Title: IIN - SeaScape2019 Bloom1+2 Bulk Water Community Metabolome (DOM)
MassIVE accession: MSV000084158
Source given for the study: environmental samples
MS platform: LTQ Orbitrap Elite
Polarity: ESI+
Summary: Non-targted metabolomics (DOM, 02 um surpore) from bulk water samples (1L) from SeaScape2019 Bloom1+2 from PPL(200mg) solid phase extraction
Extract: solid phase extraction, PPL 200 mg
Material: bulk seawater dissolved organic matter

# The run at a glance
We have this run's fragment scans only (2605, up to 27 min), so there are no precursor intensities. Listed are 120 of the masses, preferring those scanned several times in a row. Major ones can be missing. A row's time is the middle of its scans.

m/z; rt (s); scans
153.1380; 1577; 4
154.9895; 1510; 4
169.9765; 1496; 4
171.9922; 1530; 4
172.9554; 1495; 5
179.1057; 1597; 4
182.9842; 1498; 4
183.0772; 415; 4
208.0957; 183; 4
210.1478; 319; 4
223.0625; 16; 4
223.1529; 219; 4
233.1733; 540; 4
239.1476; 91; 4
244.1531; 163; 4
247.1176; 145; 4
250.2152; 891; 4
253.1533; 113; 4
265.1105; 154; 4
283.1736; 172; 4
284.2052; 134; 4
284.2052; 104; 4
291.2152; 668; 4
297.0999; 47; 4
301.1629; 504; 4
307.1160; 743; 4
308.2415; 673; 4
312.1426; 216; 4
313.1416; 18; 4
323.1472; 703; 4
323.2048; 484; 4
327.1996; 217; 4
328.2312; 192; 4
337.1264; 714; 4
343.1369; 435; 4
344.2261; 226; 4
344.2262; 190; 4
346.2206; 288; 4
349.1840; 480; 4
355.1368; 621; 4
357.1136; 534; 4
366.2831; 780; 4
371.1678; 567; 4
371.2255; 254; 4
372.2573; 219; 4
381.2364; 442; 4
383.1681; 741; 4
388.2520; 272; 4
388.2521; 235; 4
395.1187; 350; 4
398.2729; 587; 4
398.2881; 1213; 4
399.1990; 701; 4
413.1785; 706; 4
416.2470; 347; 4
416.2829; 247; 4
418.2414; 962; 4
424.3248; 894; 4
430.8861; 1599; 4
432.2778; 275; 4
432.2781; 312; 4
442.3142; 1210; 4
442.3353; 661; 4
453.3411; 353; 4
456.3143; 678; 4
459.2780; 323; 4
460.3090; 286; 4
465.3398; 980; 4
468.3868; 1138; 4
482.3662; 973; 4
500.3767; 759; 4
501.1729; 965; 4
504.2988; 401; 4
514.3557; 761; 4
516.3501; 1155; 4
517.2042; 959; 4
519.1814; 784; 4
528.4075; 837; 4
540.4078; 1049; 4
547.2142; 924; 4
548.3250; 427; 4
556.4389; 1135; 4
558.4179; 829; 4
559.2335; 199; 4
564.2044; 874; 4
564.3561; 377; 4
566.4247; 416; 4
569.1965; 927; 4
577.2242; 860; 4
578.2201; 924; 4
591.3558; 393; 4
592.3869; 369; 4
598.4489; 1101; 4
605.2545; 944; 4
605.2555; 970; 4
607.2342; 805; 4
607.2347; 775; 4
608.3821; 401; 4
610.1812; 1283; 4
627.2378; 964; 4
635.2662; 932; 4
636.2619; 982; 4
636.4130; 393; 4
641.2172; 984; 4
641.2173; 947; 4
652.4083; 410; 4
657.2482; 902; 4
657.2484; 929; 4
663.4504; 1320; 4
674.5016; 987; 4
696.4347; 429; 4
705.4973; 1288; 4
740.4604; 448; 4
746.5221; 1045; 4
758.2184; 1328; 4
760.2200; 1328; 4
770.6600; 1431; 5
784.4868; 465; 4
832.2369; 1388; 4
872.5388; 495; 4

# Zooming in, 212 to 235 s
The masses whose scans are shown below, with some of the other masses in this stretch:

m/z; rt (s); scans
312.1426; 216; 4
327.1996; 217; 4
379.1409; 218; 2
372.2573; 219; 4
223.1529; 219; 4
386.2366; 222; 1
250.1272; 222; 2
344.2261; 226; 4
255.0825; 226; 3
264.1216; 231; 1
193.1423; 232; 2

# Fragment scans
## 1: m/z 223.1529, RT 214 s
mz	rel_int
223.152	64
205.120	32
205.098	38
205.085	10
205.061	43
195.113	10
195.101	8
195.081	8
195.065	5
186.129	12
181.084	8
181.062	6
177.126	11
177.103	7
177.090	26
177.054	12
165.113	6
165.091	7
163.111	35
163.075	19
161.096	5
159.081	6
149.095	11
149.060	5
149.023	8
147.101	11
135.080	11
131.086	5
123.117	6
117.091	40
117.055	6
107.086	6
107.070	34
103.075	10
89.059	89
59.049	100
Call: Ion C10H23O5+, likely [M+H]+ of C10H22O5; structure open. (p = 0.99).
Possible structures for C10H22O5 [M+H]+ (probability):
- 10% 2-[2-[2-(2-hydroxyethoxy)ethoxy]propoxy]propan-1-ol, CC(CO)OCC(C)OCCOCCO
- 90% other
Assigned peaks:
- m/z 59.049 C3H7O+
- m/z 89.059 C4H9O2+
- m/z 103.075 C5H11O2+
- m/z 107.070 C4H11O3+
- m/z 107.086 C8H11+
- m/z 117.055 C5H9O3+
- m/z 117.091 C6H13O2+
- m/z 123.117 C9H15+
- m/z 135.080 C9H11O+
- m/z 147.101 C7H15O3+ (C3H8O2 lost)
- m/z 223.152 C10H23O5+ (precursor)

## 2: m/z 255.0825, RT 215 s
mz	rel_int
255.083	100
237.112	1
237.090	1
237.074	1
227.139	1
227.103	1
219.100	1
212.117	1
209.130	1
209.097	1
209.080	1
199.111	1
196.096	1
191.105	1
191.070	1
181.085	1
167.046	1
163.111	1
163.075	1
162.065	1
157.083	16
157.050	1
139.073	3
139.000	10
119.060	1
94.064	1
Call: Ion C10H16NaO6+, likely [M+Na]+ of C10H16O6; structure open. (p = 0.97).
Assigned peaks:
- m/z 139.000 C4H4NaO4+
- m/z 139.073 C6H12NaO2+
- m/z 157.083 C6H14NaO3+ (C4H2O3 lost)
- m/z 181.085 C10H13O3+
- m/z 255.083 C10H16NaO6+ (precursor)

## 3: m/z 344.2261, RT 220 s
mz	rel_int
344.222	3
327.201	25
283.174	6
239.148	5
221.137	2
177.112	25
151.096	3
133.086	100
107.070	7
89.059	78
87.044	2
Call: heptaethylene glycol, OCCOCCOCCOCCOCCOCCOCCO; C14H30O8, [M+NH4]+. No standard was run. (p = 0.96). Likely class: Organooxygen compounds.
Possible structures for C14H30O8 [M+NH4]+ (probability):
- 96% heptaethylene glycol, OCCOCCOCCOCCOCCOCCOCCO
- 4% other
Assigned peaks:
- m/z 89.059 C4H9O2+ (piece *CCOCCO)
- m/z 107.070 C4H11O3+ (piece *OCCOCCO)
- m/z 133.086 C6H13O3+ (piece *CCOCCOCCO)
- m/z 177.112 C8H17O4+ (piece *CCOCCOCCOCCO)
- m/z 239.148 C10H23O6+ (piece *OCCOCCOCCOCCOCCO)
- m/z 283.174 C12H27O7+ (piece *OCCOCCOCCOCCOCCOCCO)
- m/z 327.201 C14H31O8+ (NH3 lost)

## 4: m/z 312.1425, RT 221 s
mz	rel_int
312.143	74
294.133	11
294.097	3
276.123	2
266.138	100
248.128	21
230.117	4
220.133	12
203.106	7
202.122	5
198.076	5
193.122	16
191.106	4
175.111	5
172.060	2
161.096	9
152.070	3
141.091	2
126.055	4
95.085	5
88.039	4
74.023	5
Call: Neutral formula C15H21NO6 ([M+H]+); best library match 3-Pyrrolidineacetic acid, 2-carboxy-4-[(1Z,3E,5R)-5-carboxy-1-methyl-1,3-hexadien-1-yl]-, (2S,3S,4S)-, SMILES CC(=CC=CC(C)C(=O)O)C1CNC(C(=O)O)C1CC(=O)O. Class: Organic acids and derivatives / Carboxylic acids and derivatives.
Assigned peaks:
- m/z 74.023 C2H4NO2+
- m/z 88.039 C3H6NO2+
- m/z 95.085 C7H11+
- m/z 126.055 C6H8NO2+
- m/z 141.091 C8H13O2+ (piece *C(C)=CC=CC(C)C(=O)O)
- m/z 152.070 C8H10NO2+
- m/z 161.096 C11H13O+
- m/z 172.060 C7H10NO4+ (piece *C1CNC(C(=O)O)C1CC(=O)O)
- m/z 175.111 C12H15O+
- m/z 191.106 C12H15O2+
- m/z 193.122 C12H17O2+
- m/z 198.076 C9H12NO4+
- m/z 202.122 C13H16NO+
- m/z 203.106 C13H15O2+
- m/z 220.133 C13H18NO2+ (C2H4O4 lost)
- m/z 230.117 C14H16NO2+
- m/z 248.128 C14H18NO3+ (CH2O2 + H2O lost)
- m/z 266.138 C14H20NO4+ (CH2O2 lost)
- m/z 294.133 C15H20NO5+ (H2O lost)
- m/z 312.143 C15H22NO6+ (precursor)

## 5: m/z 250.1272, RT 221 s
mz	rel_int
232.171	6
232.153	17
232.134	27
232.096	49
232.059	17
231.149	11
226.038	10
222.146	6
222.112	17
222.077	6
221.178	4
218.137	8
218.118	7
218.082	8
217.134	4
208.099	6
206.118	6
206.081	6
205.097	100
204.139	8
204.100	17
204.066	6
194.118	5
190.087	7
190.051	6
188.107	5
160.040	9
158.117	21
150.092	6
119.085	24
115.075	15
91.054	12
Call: Elutes with scan 2, and together they fit one molecule, C10H16O6, as [M+Na]+ there and [M+NH4]+ here. The ion is then C10H20NO6+.

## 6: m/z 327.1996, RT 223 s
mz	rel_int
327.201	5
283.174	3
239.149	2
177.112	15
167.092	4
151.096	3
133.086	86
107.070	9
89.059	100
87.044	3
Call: The ion is C14H31O8+. (p = 1.00).
Assigned peaks:
- m/z 89.059 C4H9O2+
- m/z 107.070 C4H11O3+
- m/z 133.086 C6H13O3+
- m/z 177.112 C8H17O4+
- m/z 327.201 C14H31O8+ (precursor)

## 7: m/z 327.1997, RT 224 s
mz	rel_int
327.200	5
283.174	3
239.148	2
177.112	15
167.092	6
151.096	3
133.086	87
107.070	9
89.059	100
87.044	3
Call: The ion is C14H31O8+. (p = 1.00).
Assigned peaks:
- m/z 89.059 C4H9O2+
- m/z 107.070 C4H11O3+
- m/z 133.086 C6H13O3+
- m/z 177.112 C8H17O4+
- m/z 327.200 C14H31O8+ (precursor)

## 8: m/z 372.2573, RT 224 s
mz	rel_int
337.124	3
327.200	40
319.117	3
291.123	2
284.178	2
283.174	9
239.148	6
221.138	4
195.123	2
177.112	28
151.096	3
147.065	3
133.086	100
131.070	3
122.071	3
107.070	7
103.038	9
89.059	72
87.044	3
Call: Ion C16H38NO8+, likely [M+NH4]+ of C16H34O8; structure open. (p = 0.95). Likely class: Organooxygen compounds.
Possible structures for C16H34O8 [M+NH4]+ (probability):
- 20% CCOCCOCCOCCOCCOCCOCCOCCO
- 80% other
Assigned peaks:
- m/z 89.059 C4H9O2+
- m/z 103.038 C4H7O3+
- m/z 107.070 C4H11O3+
- m/z 133.086 C6H13O3+
- m/z 177.112 C8H17O4+
- m/z 239.148 C10H23O6+
- m/z 283.174 C12H27O7+ (C4H11NO lost)
- m/z 327.200 C14H31O8+ (C2H7N lost)

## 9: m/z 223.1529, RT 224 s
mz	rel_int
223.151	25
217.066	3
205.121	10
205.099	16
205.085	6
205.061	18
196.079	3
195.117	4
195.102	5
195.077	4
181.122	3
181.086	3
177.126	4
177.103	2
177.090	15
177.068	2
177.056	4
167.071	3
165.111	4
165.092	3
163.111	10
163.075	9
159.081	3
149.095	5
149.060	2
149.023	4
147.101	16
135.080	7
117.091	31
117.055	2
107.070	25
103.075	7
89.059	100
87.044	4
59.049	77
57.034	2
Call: Ion C10H23O5+, likely [M+H]+ of C10H22O5; structure open. (p = 0.99). Likely class: Organooxygen compounds.
Assigned peaks:
- m/z 59.049 C3H7O+
- m/z 89.059 C4H9O2+
- m/z 103.075 C5H11O2+
- m/z 107.070 C4H11O3+
- m/z 117.091 C6H13O2+
- m/z 135.080 C9H11O+
- m/z 147.101 C7H15O3+ (C3H8O2 lost)
- m/z 223.151 C10H23O5+ (precursor)

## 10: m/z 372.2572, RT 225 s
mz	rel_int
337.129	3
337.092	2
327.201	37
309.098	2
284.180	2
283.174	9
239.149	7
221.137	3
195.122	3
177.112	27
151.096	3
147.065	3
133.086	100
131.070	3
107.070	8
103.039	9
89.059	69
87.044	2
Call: Ion C16H38NO8+, likely [M+NH4]+ of C16H34O8; structure open. (p = 0.95). Likely class: Organooxygen compounds.
Possible structures for C16H34O8 [M+NH4]+ (probability):
- 20% CCOCCOCCOCCOCCOCCOCCOCCO
- 80% other
Assigned peaks:
- m/z 89.059 C4H9O2+
- m/z 103.039 C4H7O3+
- m/z 107.070 C4H11O3+
- m/z 133.086 C6H13O3+
- m/z 177.112 C8H17O4+
- m/z 239.149 C10H23O6+
- m/z 283.174 C12H27O7+ (C4H11NO lost)
- m/z 327.201 C14H31O8+ (C2H7N lost)

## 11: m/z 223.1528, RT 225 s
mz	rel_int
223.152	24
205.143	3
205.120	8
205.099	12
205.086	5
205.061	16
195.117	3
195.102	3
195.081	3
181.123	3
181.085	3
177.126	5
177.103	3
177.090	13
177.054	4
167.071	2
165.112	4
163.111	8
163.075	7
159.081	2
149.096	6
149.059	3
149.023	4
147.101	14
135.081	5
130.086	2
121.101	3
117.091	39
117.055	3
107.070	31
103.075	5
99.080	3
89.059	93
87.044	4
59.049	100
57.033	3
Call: Ion C10H23O5+, likely [M+H]+ of C10H22O5; structure open. (p = 1.00). Likely class: Organooxygen compounds.
Assigned peaks:
- m/z 59.049 C3H7O+
- m/z 89.059 C4H9O2+
- m/z 103.075 C5H11O2+
- m/z 107.070 C4H11O3+
- m/z 117.091 C6H13O2+
- m/z 135.081 C9H11O+
- m/z 147.101 C7H15O3+ (C3H8O2 lost)
- m/z 165.112 C7H17O4+ (C3H6O lost)
- m/z 223.152 C10H23O5+ (precursor)

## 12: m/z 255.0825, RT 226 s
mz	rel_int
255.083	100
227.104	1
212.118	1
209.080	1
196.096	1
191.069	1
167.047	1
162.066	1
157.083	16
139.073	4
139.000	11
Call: Ion C10H16NaO6+, likely [M+Na]+ of C10H16O6; structure open. (p = 0.99).
Possible structures for C10H16O6 [M+Na]+ (probability):
- 14% 4-[2,2-bis(hydroxymethyl)butoxy]-4-oxobut-2-enoic acid, CCC(CO)(CO)COC(=O)C=CC(=O)O
- 7% 4-[2-(2-hydroxypropoxy)propoxy]-4-oxobut-2-enoic acid, CC(O)COC(C)COC(=O)C=CC(=O)O
- 4% COCC(C)(COC)OC(=O)C=CC(=O)O
- 75% other
Assigned peaks:
- m/z 139.000 C4H4NaO4+
- m/z 139.073 C6H12NaO2+
- m/z 157.083 C6H14NaO3+ (C4H2O3 lost)
- m/z 255.083 C10H16NaO6+ (precursor)

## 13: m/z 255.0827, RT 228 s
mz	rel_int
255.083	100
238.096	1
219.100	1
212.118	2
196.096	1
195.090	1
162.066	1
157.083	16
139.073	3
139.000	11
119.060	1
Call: Ion C10H16NaO6+, likely [M+Na]+ of C10H16O6; structure open. (p = 0.98).
Possible structures for C10H16O6 [M+Na]+ (probability):
- 14% 4-[2,2-bis(hydroxymethyl)butoxy]-4-oxobut-2-enoic acid, CCC(CO)(CO)COC(=O)C=CC(=O)O
- 7% 4-[2-(2-hydroxypropoxy)propoxy]-4-oxobut-2-enoic acid, CC(O)COC(C)COC(=O)C=CC(=O)O
- 4% COCC(C)(COC)OC(=O)C=CC(=O)O
- 75% other
Assigned peaks:
- m/z 139.000 C4H4NaO4+
- m/z 139.073 C6H12NaO2+
- m/z 157.083 C6H14NaO3+ (C4H2O3 lost)
- m/z 255.083 C10H16NaO6+ (precursor)

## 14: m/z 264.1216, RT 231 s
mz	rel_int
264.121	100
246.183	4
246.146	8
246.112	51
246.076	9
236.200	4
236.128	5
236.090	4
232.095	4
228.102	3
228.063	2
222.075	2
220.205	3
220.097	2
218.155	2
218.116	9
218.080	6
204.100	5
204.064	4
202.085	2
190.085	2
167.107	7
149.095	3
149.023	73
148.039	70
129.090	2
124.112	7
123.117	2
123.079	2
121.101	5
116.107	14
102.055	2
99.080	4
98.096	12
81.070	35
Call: Tentatively 2-[(4-hydroxycyclohexyl)carbamoyl]benzoic acid, O=C(O)c1ccccc1C(=O)NC1CCC(O)CC1 (C14H17NO4, [M+H]+). (p = 0.62). Likely class: Benzene and substituted derivatives.
Possible structures (probability):
- 62% 2-[(4-hydroxycyclohexyl)carbamoyl]benzoic acid, O=C(O)c1ccccc1C(=O)NC1CCC(O)CC1 as [M+H]+
- 4% Phthalofyne, C#CC(C)(CC)OC(=O)c1ccccc1C(=O)O as [M+NH4]+
- 34% other
Assigned peaks:
- m/z 81.070 C6H9+
- m/z 98.096 C6H12N+
- m/z 99.080 C6H11O+
- m/z 116.107 C6H14NO+
- m/z 121.101 C9H13+
- m/z 124.112 C8H14N+
- m/z 148.039 C8H6NO2+
- m/z 149.023 C8H5O3+
- m/z 167.107 C10H15O2+ (C4H3NO2 lost)
- m/z 204.064 C11H10NO3+ (C3H8O lost)
- m/z 218.080 C12H12NO3+ (C2H6O lost)
- m/z 218.116 C13H16NO2+ (CH2O2 lost)
- m/z 228.102 C14H14NO2+ (2 H2O lost)
- m/z 232.095 C13H14NO3+ (CH4O lost)
- m/z 236.090 C12H14NO4+ (C2H4 lost)
- m/z 236.128 C13H18NO3+ (CO lost)
- m/z 246.112 C14H16NO3+ (H2O lost)
- m/z 264.121 C14H18NO4+ (precursor)

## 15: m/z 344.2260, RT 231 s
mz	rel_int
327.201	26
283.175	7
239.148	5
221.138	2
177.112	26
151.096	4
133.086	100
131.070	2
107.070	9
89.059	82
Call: heptaethylene glycol, OCCOCCOCCOCCOCCOCCOCCO; C14H30O8, [M+NH4]+. No standard was run. (p = 0.96). Likely class: Organooxygen compounds.
Possible structures for C14H30O8 [M+NH4]+ (probability):
- 96% heptaethylene glycol, OCCOCCOCCOCCOCCOCCOCCO
- 4% other
Assigned peaks:
- m/z 89.059 C4H9O2+ (piece *CCOCCO)
- m/z 107.070 C4H11O3+ (piece *OCCOCCO)
- m/z 133.086 C6H13O3+ (piece *CCOCCOCCO)
- m/z 177.112 C8H17O4+ (piece *CCOCCOCCOCCO)
- m/z 239.148 C10H23O6+ (piece *OCCOCCOCCOCCOCCO)
- m/z 283.175 C12H27O7+ (piece *OCCOCCOCCOCCOCCOCCO)
- m/z 327.201 C14H31O8+ (NH3 lost)

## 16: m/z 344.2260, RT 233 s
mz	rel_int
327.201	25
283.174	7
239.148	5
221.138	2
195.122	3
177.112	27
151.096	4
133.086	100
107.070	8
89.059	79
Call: heptaethylene glycol, OCCOCCOCCOCCOCCOCCOCCO; C14H30O8, [M+NH4]+. No standard was run. (p = 0.96). Likely class: Organooxygen compounds.
Possible structures for C14H30O8 [M+NH4]+ (probability):
- 96% heptaethylene glycol, OCCOCCOCCOCCOCCOCCOCCO
- 4% other
Assigned peaks:
- m/z 89.059 C4H9O2+ (piece *CCOCCO)
- m/z 107.070 C4H11O3+ (piece *OCCOCCO)
- m/z 133.086 C6H13O3+ (piece *CCOCCOCCO)
- m/z 177.112 C8H17O4+ (piece *CCOCCOCCOCCO)
- m/z 239.148 C10H23O6+ (piece *OCCOCCOCCOCCOCCO)
- m/z 283.174 C12H27O7+ (piece *OCCOCCOCCOCCOCCOCCO)
- m/z 327.201 C14H31O8+ (NH3 lost)

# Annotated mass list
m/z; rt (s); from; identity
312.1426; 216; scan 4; putatively 3-Pyrrolidineacetic acid, 2-carboxy-4-[(1Z,3E,5R)-5-carboxy-1-methyl-1,3-hexadien-1-yl]-, (2S,3S,4S)-, C15H21NO6 [M+H]+
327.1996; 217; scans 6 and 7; C14H31O8+, in a PEG-type series, so probably a contaminant
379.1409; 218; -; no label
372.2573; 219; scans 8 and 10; probably C16H34O8 [M+NH4]+, in a PEG-type series, so probably a contaminant
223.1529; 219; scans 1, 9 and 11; probably C10H22O5 [M+H]+
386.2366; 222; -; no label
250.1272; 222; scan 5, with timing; probably [M+NH4]+ of the molecule that gives 255.0825 (C10H16O6)
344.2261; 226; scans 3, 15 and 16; heptaethylene glycol, C14H30O8 [M+NH4]+, usually a lab contaminant
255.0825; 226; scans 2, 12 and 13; probably C10H16O6 [M+Na]+
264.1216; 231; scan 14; tentatively 2-[(4-hydroxycyclohexyl)carbamoyl]benzoic acid, C14H17NO4 [M+H]+
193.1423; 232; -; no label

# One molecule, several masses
- At 226 s, 2 masses probably come from one molecule, C10H16O6: 255.0825 [M+Na]+ and 250.1272 [M+NH4]+.